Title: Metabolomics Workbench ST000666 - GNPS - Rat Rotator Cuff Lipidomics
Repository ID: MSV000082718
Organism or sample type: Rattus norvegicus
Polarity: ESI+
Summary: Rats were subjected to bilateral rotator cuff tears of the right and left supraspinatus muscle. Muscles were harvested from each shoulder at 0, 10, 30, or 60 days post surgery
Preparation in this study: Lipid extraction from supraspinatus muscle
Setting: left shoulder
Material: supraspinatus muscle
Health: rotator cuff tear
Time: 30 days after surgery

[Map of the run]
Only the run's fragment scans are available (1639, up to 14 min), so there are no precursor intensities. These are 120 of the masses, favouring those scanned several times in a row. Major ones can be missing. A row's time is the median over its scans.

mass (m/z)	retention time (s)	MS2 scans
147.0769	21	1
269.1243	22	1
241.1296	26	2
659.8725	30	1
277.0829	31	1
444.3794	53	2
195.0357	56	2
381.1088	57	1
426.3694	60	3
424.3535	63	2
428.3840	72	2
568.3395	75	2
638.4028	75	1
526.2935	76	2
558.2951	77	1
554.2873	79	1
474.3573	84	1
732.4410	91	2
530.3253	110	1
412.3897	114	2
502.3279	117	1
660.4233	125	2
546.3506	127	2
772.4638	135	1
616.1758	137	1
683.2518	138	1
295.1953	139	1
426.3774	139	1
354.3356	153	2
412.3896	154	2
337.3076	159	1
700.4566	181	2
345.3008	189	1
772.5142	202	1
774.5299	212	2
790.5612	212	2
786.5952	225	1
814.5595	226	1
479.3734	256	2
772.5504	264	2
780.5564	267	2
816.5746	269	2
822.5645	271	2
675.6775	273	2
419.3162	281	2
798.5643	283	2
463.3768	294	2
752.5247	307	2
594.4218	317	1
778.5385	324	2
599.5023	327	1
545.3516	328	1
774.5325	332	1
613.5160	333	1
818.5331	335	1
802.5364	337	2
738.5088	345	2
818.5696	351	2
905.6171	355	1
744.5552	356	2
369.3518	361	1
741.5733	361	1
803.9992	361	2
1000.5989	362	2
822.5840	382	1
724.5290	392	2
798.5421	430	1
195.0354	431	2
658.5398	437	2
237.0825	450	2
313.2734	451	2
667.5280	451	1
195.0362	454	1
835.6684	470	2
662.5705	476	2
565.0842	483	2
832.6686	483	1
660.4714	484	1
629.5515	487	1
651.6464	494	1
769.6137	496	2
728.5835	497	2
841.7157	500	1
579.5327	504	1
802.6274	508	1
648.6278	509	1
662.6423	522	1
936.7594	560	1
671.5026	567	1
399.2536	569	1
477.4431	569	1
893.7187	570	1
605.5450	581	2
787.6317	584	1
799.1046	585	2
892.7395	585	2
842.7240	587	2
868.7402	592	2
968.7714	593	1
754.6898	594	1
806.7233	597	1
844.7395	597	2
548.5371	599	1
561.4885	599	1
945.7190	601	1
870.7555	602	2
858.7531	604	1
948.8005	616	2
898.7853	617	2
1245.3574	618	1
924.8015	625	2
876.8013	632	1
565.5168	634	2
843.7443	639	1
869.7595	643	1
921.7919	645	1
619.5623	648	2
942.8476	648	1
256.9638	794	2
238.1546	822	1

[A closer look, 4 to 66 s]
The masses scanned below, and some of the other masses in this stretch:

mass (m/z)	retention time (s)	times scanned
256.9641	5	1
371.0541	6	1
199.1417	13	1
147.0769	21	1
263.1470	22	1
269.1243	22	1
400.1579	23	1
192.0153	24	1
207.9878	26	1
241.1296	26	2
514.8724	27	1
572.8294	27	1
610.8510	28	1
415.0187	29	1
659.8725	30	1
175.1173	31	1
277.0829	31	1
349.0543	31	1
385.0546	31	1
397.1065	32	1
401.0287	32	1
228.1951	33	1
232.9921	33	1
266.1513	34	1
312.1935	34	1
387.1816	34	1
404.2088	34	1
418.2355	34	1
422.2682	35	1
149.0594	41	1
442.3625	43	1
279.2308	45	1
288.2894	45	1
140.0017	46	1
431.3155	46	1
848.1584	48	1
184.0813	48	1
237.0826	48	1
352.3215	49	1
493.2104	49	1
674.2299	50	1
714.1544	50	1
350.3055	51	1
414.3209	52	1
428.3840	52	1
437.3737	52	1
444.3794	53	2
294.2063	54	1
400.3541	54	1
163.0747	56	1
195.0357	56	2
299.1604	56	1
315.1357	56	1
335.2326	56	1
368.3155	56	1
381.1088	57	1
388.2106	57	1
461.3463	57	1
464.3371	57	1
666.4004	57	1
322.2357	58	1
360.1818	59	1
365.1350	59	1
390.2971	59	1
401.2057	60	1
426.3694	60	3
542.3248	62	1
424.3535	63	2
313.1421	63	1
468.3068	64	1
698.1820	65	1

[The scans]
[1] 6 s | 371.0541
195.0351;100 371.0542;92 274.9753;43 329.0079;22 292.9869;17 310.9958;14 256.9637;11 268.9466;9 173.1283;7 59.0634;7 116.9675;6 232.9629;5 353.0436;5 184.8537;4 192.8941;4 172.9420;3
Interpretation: Neutral losses: C3H6 to 329.0079. Ranked ion formulas (unconfirmed): C14H15N2O8S+, score 0.71. If right, neutral C14H14N2O8S, [M+H]+. If C14H15N2O8S+: assigned ions: 353.0436 C14H13N2O7S+, 329.0079 C11H9N2O8S+, 310.9958 C11H7N2O7S+. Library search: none.

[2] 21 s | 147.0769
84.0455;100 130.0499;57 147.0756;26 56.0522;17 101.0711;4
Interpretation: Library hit: Glutamine; C5H10N2O3; [M+H]+; C(=O)(O)C(N)CCC(=N)O. (Organic acids and derivatives / Carboxylic acids and derivatives).
Peaks: 101.0711: C4H9N2O+ (CH2O2 lost) | 130.0499: C5H8NO3+ (NH3 lost) | 147.0756: precursor

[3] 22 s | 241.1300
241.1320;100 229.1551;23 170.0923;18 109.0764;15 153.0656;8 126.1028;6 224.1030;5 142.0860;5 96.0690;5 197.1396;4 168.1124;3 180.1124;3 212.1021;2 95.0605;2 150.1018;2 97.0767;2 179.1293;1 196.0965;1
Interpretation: Neutral losses: NH3 to 224.1030, CO2 to 197.1396. Small ions: 168.1124 C8H14N3O+, 150.1018 C8H12N3+, 109.0764 C6H9N2+, 97.0767 C5H9N2+, 95.0605 C5H7N2+. No formula scored well. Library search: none.

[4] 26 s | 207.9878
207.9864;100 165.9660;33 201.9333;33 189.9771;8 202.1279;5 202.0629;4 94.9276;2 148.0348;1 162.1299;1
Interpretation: Likely inorganic or metal-containing ion.

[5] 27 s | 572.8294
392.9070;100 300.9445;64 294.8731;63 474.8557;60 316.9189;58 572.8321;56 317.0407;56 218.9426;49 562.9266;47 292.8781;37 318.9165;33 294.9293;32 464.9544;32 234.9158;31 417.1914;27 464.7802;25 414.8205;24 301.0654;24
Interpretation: Likely inorganic or metal-containing ion.

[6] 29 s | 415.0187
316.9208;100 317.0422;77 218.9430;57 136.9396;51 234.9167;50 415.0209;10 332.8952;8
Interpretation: Likely inorganic or metal-containing ion.

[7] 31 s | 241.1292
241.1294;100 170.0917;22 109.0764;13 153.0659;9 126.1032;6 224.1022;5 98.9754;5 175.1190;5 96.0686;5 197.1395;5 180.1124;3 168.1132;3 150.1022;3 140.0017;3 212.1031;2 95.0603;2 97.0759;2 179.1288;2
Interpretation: [M+H]+, C10H16N4O3, Cn1cncc1CC(N=C(O)CCN)C(=O)O, Anserine [level 2]. Class: Peptidomimetics.
Peaks: 95.0603: C5H7N2+ (*Cc1cncn1C) | 97.0759: C5H9N2+ (*Cc1cncn1C) | 109.0764: C6H9N2+ | 126.1032: C6H12N3+ | 150.1022: C8H12N3+ (C2H5NO3 lost) | 153.0659: C7H9N2O2+ (*C(Cc1cncn1C)C(=O)O) | 168.1132: C8H14N3O+ (C2H3NO2 lost) | 170.0917: C7H12N3O2+ (C3H5NO lost) | 179.1288: C9H15N4+ (CH2O3 lost) | 180.1124: C9H14N3O+ (CH3NO2 lost) | 197.1395: C9H17N4O+ (CO2 lost) | 212.1031: C9H14N3O3+ (CH3N lost) | 224.1022: C10H14N3O3+ (NH3 lost) | 241.1294: precursor

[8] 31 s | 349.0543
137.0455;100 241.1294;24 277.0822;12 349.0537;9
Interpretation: [M+H]+ of C10H13N4O8P; a weak lead is Inosine-5'-monophosphate, O=c1nc[nH]c2c1ncn2C1OC(COP(=O)(O)O)C(O)C1O or something close to it.
Peaks: 137.0455: C5H5N4O+ | 349.0537: precursor
Ranked candidates for C10H13N4O8P [M+H]+: Inosine-5'-monophosphate, O=c1nc[nH]c2c1ncn2C1OC(COP(=O)(O)O)C(O)C1O: 33% | Inosine 2'-phosphate, O=c1nc[nH]c2c1ncn2C1OC(CO)C(O)C1OP(=O)(O)O: 22% | O=P(O)(O)OCC1OC(n2cnc3nc(O)ncc32)C(O)C1O: 5% | none of these: 40%

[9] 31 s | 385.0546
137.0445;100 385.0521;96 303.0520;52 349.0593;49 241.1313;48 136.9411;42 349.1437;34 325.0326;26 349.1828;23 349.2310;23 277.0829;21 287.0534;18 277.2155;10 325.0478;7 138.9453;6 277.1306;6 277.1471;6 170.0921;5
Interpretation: Neutral losses: C2H4O2 to 325.0326. Small ions: 170.0921 C7H12N3O2+. No formula scored well. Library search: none.

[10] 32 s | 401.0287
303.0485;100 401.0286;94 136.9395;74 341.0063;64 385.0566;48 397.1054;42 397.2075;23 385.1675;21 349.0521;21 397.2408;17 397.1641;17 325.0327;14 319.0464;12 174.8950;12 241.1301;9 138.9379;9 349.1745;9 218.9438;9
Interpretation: Neutral losses: C2H4O2 to 341.0063. No formula scored well. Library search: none.

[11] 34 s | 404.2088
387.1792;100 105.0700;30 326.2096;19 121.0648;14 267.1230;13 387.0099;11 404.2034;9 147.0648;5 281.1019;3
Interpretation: Ion C22H30NO6+, likely [M+NH4]+ of C22H26O6; structure open.
Peaks: 105.0700: C8H9+ | 121.0648: C8H9O+ | 147.0648: C6H11O4+ | 267.1230: C14H19O5+ | 387.1792: C22H27O6+ (NH3 lost) | 404.2034: precursor
Ranked candidates for C22H26O6 [M+NH4]+: Cc1ccc(C2OC3COC(c4ccc(C)cc4)OC3C(C(O)CO)O2)cc1: 47% | Cc1cccc(C2OC3COC(c4cccc(C)c4)OC3C(C(O)CO)O2)c1: 6% | Cc1ccccc1C1OC2COC(c3ccccc3C)OC2C(C(O)CO)O1: 5% | Cc1ccc(C2OCC(C3OC(c4ccc(C)cc4)OC3C(O)CO)O2)cc1: 4% | none of these: 38%

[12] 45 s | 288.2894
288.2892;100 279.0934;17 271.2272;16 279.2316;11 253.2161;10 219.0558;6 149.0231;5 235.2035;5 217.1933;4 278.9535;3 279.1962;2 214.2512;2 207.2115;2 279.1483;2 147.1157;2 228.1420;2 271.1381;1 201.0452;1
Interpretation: Ion formula probably C17H38NO2+.

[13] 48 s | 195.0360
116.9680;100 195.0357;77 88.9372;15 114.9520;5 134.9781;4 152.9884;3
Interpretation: Likely inorganic or metal-containing ion.

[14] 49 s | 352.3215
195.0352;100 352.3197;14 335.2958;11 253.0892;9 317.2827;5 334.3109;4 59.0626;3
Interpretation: Composition C22H42NO2+; not identified further. This scan alone may not settle the call. Some main peaks are unassigned, so the spectrum may be mixed.

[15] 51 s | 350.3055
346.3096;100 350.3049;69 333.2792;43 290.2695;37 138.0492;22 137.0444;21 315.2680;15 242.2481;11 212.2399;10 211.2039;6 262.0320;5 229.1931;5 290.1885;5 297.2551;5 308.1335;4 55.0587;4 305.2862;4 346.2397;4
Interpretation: Composition C22H40NO2+; not identified further. Some main peaks are unassigned, so the spectrum may be mixed.

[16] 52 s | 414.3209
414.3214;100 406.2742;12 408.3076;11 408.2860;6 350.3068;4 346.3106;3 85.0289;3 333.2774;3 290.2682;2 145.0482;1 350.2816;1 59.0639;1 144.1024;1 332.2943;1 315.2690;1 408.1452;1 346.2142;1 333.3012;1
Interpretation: Small ions: 144.1024 C7H14NO2+, 85.0289 C4H5O2+. No formula scored well. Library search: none.

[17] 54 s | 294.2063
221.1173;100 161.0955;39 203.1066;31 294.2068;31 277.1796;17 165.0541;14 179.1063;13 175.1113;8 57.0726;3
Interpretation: Composition C17H28NO3+; not identified further. Class: Benzene and substituted derivatives.
Peaks: 161.0955: C11H13O+ | 165.0541: C9H9O3+ | 175.1113: C12H15O+ | 179.1063: C11H15O2+ | 221.1173: C13H17O3+ (C4H11N lost) | 277.1796: C17H25O3+ (NH3 lost) | 294.2068: precursor

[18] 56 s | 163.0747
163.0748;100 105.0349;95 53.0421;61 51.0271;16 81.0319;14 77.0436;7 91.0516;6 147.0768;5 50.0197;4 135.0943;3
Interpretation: Ion formula probably C10H11O2+. Possibly formed in the source.

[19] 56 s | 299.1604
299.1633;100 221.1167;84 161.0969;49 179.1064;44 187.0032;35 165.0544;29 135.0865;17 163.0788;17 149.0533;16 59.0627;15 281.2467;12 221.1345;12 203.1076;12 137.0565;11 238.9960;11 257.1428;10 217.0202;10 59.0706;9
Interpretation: Ion formula probably C17H24NaO3+. This ion alone may not settle the call.
Peaks: 137.0565: C6H10NaO2+ | 161.0969: C11H13O+ | 165.0544: C9H9O3+ | 179.1064: C11H15O2+ | 203.1076: C13H15O2+ (C4H9NaO lost) | 221.1167: C13H17O3+ (C4H7Na lost) | 299.1633: precursor

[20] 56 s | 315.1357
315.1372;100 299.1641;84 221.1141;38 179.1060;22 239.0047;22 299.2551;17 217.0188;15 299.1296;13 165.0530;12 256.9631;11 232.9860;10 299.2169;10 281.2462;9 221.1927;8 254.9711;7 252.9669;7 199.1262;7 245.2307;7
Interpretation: Ion formula probably C17H24KO3+. This ion alone may not settle the call. Some main peaks are unassigned, so the spectrum may be mixed.

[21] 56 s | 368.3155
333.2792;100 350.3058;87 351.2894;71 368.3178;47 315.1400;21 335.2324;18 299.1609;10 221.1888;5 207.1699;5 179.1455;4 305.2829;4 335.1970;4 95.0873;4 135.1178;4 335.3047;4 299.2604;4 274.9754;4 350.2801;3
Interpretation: Composition C22H42NO3+; not identified further.
Peaks: 135.1178: C10H15+ | 221.1888: C15H25O+ | 305.2829: C21H37O+ (CH5NO2 lost) | 333.2792: C22H37O2+ (H2O + NH3 lost) | 350.3058: C22H40NO2+ (H2O lost) | 351.2894: C22H39O3+ (NH3 lost) | 368.3178: precursor
Ranked candidates for C22H38O3 [M+NH4]+: 3,4-Dimethyl-5-pentyl-2-furanundecanoic acid, CCCCCc1oc(CCCCCCCCCCC(=O)O)c(C)c1C: 6% | 13-(3,4-dimethyl-5-propylfuran-2-yl)-tridecanoic acid, CCCc1oc(CCCCCCCCCCCCC(=O)O)c(C)c1C: 4% | none of these: 90%

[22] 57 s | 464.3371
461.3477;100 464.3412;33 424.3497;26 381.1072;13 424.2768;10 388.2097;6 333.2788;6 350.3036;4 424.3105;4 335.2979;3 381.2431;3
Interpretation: Ion formula probably C27H46NO5+. This scan alone may not settle the call. Some main peaks are unassigned, so the spectrum may be mixed.

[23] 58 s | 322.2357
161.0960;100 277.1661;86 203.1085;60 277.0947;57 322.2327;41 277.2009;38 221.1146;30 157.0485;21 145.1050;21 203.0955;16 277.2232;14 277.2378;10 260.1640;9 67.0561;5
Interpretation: Ion formula probably C17H33NNaO3+.

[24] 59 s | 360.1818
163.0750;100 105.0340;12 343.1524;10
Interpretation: [M+NH4]+ of C20H22O5; a weak lead is Di(propylene glycol) dibenzoate, CC(COCC(C)OC(=O)c1ccccc1)OC(=O)c1ccccc1 or something close to it.
Peaks: 105.0340: C7H5O+ | 163.0750: C10H11O2+ | 343.1524: C20H23O5+ (NH3 lost)
Ranked candidates for C20H22O5 [M+NH4]+: Di(propylene glycol) dibenzoate, CC(COCC(C)OC(=O)c1ccccc1)OC(=O)c1ccccc1: 40% | 3-(3-benzoyloxypropoxy)propyl benzoate, O=C(OCCCOCCCOC(=O)c1ccccc1)c1ccccc1: 8% | 2-(2-benzoyloxypropoxy)propyl benzoate, CC(COC(=O)c1ccccc1)OCC(C)OC(=O)c1ccccc1: 4% | 2-(1-benzoyloxypropan-2-yloxy)propyl benzoate, CC(COC(=O)c1ccccc1)OC(C)COC(=O)c1ccccc1: 3% | none of these: 45%

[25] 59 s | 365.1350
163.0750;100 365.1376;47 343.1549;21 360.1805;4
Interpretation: [M+Na]+ of C20H22O5; a weak lead is Di(propylene glycol) dibenzoate, CC(COCC(C)OC(=O)c1ccccc1)OC(=O)c1ccccc1 or something close to it. This ion alone may not settle the call.
Peaks: 163.0750: C10H11O2+ | 365.1376: precursor

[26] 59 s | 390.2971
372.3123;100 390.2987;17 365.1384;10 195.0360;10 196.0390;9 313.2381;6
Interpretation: Ion formula probably C22H41NNaO3+. This ion alone may not settle the call. Some main peaks are unassigned, so the spectrum may be mixed.

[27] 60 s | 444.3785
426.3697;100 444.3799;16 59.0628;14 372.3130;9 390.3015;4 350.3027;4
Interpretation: Neutral losses: H2O to 426.3697. Ranked ion formulas (unconfirmed): C24H50N3O4+, score 0.83. If right, neutral C24H49N3O4, [M+H]+. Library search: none.

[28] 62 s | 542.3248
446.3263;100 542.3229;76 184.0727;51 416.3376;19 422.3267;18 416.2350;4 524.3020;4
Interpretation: Ion formula probably C28H49NO7P+. Class: Glycerophospholipids.
Peaks: 422.3267: C25H44NO4+ | 446.3263: C27H44NO4+ (CH5O3P lost) | 542.3229: precursor

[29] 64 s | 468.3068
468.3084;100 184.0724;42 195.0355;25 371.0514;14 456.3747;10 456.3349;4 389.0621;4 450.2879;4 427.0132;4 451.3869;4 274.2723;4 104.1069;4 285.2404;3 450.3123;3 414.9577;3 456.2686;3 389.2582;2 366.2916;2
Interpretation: Lipid: LPC 14:0 (C22H46NO7P, [M+H]+).
Peaks: 104.1069: C5H14NO+ | 468.3084: precursor

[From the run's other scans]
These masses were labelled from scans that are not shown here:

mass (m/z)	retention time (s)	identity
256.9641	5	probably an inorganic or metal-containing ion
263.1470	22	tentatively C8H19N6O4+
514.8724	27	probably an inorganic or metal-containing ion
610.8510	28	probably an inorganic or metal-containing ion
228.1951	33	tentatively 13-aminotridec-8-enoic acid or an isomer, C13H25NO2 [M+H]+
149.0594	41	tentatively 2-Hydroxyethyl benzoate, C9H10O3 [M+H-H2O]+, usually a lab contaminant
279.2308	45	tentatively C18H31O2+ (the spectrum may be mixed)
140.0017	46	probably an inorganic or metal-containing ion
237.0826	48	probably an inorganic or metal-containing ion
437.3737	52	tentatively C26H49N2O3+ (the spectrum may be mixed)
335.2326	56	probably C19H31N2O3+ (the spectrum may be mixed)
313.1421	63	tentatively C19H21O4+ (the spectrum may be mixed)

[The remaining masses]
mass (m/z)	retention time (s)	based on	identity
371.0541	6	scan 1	unknown
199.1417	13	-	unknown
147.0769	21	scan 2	putatively Glutamine, C5H10N2O3 [M+H]+
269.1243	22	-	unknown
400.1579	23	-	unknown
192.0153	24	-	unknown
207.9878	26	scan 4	probably an inorganic or metal-containing ion
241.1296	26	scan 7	putatively Anserine, C10H16N4O3 [M+H]+
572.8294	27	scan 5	probably an inorganic or metal-containing ion
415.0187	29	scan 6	probably an inorganic or metal-containing ion
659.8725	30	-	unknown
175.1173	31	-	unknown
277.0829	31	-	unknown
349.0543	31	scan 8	tentatively Inosine-5'-monophosphate or an isomer, C10H13N4O8P [M+H]+
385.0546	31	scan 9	unknown
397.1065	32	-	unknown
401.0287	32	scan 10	unknown
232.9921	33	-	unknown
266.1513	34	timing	probably [M+K]+ of the molecule that gives 228.1951 (tentatively 13-aminotridec-8-enoic acid or an isomer)
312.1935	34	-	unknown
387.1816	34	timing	probably [M+H]+ of the molecule that gives 404.2088 (C22H26O6)
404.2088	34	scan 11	probably C22H26O6 [M+NH4]+
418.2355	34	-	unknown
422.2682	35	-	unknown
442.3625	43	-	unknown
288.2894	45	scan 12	tentatively C17H38NO2+
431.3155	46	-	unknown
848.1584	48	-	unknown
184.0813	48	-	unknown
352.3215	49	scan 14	probably C22H42NO2+ (the spectrum may be mixed)
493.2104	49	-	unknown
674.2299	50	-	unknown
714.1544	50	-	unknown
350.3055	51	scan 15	probably C22H40NO2+ (the spectrum may be mixed)
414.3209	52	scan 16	unknown
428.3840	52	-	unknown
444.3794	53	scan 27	unknown
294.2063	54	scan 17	C17H28NO3+
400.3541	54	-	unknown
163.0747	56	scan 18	tentatively C10H11O2+
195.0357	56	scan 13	probably an inorganic or metal-containing ion
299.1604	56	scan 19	tentatively C17H24NaO3+
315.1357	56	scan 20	tentatively C17H24KO3+ (the spectrum may be mixed)
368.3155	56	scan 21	C22H42NO3+
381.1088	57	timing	probably [M+K]+ of the molecule that gives 365.1350 (tentatively Di(propylene glycol) dibenzoate or an isomer), usually a lab contaminant
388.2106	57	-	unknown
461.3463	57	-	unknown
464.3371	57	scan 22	tentatively C27H46NO5+ (the spectrum may be mixed)
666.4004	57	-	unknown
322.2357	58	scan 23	tentatively C17H33NNaO3+
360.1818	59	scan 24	tentatively Di(propylene glycol) dibenzoate or an isomer, C20H22O5 [M+NH4]+, usually a lab contaminant
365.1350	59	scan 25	tentatively Di(propylene glycol) dibenzoate or an isomer, C20H22O5 [M+Na]+, usually a lab contaminant
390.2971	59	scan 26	tentatively C22H41NNaO3+ (the spectrum may be mixed)
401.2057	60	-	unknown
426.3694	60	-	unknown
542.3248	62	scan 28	tentatively C28H49NO7P+
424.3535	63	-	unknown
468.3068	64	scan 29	LPC 14:0, C22H46NO7P [M+H]+
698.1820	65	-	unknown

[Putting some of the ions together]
- At 33 s, 2 masses probably come from one molecule, tentatively 13-aminotridec-8-enoic acid or an isomer (C13H25NO2): 228.1951 [M+H]+ and 266.1513 [M+K]+.
- At 34 s, 2 masses probably come from one molecule, C22H26O6: 404.2088 [M+NH4]+ and 387.1816 [M+H]+.
- At 59 s, 2 masses probably come from one molecule, tentatively Di(propylene glycol) dibenzoate or an isomer (C20H22O5), usually a lab contaminant: 365.1350 [M+Na]+ and 381.1088 [M+K]+.